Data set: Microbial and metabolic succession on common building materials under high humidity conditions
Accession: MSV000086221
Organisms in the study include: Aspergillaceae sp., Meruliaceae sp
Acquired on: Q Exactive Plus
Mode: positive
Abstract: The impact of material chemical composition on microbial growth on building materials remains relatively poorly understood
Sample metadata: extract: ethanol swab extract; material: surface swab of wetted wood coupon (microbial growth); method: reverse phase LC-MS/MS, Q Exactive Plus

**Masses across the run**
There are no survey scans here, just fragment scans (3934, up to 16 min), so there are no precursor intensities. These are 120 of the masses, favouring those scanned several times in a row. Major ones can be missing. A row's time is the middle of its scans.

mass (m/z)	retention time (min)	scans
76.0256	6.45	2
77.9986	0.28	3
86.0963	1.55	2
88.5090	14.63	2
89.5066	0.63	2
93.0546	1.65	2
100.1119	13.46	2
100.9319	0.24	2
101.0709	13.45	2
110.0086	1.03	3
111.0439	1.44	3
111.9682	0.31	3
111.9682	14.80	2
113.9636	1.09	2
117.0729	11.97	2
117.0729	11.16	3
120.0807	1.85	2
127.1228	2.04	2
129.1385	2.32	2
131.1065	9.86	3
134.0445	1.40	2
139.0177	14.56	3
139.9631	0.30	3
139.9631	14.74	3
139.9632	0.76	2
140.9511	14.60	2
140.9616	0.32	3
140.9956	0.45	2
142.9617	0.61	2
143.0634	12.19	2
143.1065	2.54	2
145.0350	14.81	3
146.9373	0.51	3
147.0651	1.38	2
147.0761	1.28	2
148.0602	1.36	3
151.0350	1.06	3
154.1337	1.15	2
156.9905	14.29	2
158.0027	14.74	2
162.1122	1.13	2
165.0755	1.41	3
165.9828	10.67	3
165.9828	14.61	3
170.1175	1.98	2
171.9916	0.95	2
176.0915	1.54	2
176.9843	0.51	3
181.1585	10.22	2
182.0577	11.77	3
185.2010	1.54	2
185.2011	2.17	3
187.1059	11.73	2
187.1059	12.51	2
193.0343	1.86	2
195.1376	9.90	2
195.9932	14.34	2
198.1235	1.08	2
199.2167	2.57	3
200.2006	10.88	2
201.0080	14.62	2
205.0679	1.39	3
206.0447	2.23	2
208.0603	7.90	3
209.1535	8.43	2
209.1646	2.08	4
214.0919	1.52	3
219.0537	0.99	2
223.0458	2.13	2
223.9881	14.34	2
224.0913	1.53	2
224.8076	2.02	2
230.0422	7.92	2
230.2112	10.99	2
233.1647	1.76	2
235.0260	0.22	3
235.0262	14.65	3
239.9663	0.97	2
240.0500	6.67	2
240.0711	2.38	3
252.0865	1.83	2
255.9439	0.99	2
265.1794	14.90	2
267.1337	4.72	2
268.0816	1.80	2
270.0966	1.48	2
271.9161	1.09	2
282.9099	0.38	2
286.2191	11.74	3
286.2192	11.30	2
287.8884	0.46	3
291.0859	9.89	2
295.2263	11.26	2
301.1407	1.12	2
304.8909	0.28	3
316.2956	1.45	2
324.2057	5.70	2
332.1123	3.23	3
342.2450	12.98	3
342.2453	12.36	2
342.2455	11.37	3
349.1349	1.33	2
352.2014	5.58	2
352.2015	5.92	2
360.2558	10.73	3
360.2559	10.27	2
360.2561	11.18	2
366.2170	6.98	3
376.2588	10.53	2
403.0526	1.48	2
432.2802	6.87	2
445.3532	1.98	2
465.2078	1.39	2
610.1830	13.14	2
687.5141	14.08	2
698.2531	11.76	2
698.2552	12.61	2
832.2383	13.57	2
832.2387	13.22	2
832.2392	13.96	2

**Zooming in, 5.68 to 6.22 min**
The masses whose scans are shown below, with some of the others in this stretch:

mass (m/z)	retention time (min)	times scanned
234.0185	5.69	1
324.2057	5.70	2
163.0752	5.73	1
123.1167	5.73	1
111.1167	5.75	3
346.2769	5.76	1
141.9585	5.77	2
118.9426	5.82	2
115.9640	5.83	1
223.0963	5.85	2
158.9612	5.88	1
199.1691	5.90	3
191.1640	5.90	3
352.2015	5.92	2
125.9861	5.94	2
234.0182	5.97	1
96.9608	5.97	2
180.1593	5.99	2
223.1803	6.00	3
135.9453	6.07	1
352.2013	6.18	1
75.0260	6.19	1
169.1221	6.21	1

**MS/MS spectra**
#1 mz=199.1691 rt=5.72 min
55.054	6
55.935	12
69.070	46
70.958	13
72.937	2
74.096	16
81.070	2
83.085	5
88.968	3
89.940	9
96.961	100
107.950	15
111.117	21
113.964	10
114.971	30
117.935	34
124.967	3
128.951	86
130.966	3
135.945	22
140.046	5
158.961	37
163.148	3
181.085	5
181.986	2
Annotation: Tentative composition C12H23O2+. Some main peaks are unassigned, so the spectrum may be mixed.

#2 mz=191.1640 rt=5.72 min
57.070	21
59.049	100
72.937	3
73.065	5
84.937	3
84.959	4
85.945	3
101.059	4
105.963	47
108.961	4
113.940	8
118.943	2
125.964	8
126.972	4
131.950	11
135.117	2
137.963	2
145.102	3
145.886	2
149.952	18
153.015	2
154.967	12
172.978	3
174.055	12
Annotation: C10H23O3+; most likely C10H22O3 as [M+H]+. No structure assigned.
Peak assignments:
- 57.070 = C4H9+
- 59.049 = C3H7O+
- 73.065 = C4H9O+
Chance of each structure for C10H22O3 [M+H]+:
- 1-(1-butoxypropan-2-yloxy)propan-2-ol, CCCCOCC(C)OCC(C)O: 0.18
- 2-(2-butoxypropoxy)propan-1-ol, CCCCOC(C)COC(C)CO: 0.05
- not listed: 0.77

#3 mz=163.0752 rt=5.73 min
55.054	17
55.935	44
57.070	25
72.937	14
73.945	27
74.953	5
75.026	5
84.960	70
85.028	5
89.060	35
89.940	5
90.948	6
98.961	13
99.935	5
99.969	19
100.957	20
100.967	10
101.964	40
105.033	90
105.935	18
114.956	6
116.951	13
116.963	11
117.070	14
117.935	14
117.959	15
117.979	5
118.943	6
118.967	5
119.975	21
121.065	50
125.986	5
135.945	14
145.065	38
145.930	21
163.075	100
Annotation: C10H11O2+; most likely C10H10O2 as [M+H]+. No structure assigned.

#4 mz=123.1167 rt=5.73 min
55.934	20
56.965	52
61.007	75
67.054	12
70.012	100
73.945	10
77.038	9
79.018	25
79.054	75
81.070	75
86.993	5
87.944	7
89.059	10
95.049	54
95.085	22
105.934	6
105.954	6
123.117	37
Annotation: Tentative composition C9H15+. May be an in-source fragment.

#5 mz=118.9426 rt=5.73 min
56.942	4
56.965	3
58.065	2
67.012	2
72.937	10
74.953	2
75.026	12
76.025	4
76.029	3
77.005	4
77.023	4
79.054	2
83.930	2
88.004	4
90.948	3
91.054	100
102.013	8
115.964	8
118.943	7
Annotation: Precursor loses CH2O2 to 72.937.

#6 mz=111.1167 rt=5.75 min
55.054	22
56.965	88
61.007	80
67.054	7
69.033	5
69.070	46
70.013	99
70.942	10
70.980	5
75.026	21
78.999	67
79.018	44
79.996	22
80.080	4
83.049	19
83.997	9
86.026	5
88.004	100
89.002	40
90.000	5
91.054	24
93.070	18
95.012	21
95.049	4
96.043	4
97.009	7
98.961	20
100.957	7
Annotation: Tentative composition C8H15+. May be an in-source fragment. Some main peaks are unassigned, so the spectrum may be mixed.

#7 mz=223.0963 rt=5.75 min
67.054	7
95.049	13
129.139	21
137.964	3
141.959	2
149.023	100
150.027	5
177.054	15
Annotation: [M+H]+ of C12H14O4, probably Diethyl phthalate, CCOC(=O)c1ccccc1C(=O)OCC.
Peak assignments:
- 67.054 = C5H7+
- 95.049 = C6H7O+
- 149.023 = C8H5O3+ loss of C4H10O
- 177.054 = C10H9O3+ loss of C2H6O
Chance of each structure for C12H14O4 [M+H]+:
- Diethyl phthalate, CCOC(=O)c1ccccc1C(=O)OCC: 0.78
- not listed: 0.22

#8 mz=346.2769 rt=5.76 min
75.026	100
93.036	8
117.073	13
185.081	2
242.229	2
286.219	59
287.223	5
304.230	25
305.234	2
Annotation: Precursor loses C3H6 to 304.230. Tentative formulas, best first: C19H40NO2S+, score 0.49.

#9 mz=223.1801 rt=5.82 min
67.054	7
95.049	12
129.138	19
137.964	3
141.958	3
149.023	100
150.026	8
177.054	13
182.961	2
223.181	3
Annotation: Tentative composition C13H23N2O+. The call may need more than this one scan. Some main peaks are unassigned, so the spectrum may be mixed.

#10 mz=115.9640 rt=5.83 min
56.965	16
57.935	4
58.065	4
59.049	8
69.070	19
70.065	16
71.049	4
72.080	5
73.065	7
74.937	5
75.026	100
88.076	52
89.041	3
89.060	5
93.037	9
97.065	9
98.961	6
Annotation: Not annotated.

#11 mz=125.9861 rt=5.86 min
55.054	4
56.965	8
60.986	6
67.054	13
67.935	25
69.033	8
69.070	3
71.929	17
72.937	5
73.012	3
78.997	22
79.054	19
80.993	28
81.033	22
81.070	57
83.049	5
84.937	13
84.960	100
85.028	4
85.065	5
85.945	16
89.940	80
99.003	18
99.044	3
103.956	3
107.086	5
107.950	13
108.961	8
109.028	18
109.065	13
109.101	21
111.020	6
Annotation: Not annotated.

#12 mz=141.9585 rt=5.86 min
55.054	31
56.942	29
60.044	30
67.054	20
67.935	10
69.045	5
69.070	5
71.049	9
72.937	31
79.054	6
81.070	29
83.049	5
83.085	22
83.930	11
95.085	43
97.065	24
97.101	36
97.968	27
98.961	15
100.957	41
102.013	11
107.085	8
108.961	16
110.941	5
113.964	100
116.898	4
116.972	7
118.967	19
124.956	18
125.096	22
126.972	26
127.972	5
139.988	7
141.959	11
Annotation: Likely iron adduct ion: FeC3H4NO2+.

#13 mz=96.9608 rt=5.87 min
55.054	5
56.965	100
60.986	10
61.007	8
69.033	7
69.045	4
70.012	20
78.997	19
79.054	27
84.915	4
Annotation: Not annotated.

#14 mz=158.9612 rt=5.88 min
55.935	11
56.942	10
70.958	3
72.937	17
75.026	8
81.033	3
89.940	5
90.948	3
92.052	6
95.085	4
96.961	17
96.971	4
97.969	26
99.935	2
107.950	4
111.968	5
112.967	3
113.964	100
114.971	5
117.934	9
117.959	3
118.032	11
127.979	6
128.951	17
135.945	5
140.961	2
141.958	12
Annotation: Likely inorganic or metal-containing ion.

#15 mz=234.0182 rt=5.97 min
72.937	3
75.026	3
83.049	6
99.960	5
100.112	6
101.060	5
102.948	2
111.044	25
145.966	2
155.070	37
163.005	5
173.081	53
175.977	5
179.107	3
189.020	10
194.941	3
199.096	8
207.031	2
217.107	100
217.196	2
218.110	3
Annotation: Low-mass fragments fit 111.044 C6H7O2+, 83.049 C5H7O+.

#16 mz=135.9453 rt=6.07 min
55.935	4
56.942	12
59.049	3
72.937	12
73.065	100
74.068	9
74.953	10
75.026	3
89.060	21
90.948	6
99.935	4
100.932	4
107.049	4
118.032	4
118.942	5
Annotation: Not annotated.

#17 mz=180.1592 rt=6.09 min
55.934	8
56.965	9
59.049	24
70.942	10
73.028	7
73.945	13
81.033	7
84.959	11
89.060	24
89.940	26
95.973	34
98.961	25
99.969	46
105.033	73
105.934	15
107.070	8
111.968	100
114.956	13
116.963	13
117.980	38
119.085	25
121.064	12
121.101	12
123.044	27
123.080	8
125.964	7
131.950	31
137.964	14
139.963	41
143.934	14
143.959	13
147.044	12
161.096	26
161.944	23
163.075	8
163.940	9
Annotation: Tentative composition C8H22NO3+. This ion alone may not settle the call. Some main peaks are unassigned, so the spectrum may be mixed.

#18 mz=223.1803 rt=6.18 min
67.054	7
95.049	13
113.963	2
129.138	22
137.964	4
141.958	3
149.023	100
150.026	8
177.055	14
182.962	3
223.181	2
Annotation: Tentative composition C13H23N2O+. The call may need more than this one scan. Some main peaks are unassigned, so the spectrum may be mixed.

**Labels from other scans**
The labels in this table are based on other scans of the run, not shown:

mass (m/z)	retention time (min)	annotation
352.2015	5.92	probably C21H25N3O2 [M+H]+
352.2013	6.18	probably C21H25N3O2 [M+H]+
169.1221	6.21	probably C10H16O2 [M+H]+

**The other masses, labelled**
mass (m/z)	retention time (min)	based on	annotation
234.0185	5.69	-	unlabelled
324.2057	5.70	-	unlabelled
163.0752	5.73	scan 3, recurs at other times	probably C10H10O2 [M+H]+ (perhaps background, or a peak's tail)
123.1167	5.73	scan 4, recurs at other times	tentatively C9H15+ (perhaps background, or a peak's tail)
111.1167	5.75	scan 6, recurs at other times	tentatively C8H15+ (the spectrum may be mixed) (perhaps background, or a peak's tail)
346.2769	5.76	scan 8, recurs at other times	unlabelled (perhaps background, or a peak's tail)
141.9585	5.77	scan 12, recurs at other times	probably an iron adduct ion (perhaps background, or a peak's tail)
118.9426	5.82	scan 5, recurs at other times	unlabelled (perhaps background, or a peak's tail)
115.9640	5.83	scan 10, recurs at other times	unlabelled (perhaps background, or a peak's tail)
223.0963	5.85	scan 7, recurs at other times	likely Diethyl phthalate, C12H14O4 [M+H]+, usually a lab contaminant (perhaps background, or a peak's tail)
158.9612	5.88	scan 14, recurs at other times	probably an inorganic or metal-containing ion (perhaps background, or a peak's tail)
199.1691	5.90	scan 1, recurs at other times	tentatively C12H23O2+ (the spectrum may be mixed) (perhaps background, or a peak's tail)
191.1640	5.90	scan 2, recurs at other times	probably C10H22O3 [M+H]+ (perhaps background, or a peak's tail)
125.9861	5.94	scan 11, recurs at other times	unlabelled (perhaps background, or a peak's tail)
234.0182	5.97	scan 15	unlabelled
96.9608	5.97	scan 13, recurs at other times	unlabelled (perhaps background, or a peak's tail)
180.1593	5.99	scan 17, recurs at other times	tentatively C8H22NO3+ (the spectrum may be mixed) (perhaps background, or a peak's tail)
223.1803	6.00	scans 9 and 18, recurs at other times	tentatively C13H23N2O+ (the spectrum may be mixed) (perhaps background, or a peak's tail)
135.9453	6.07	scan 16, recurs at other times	unlabelled (perhaps background, or a peak's tail)
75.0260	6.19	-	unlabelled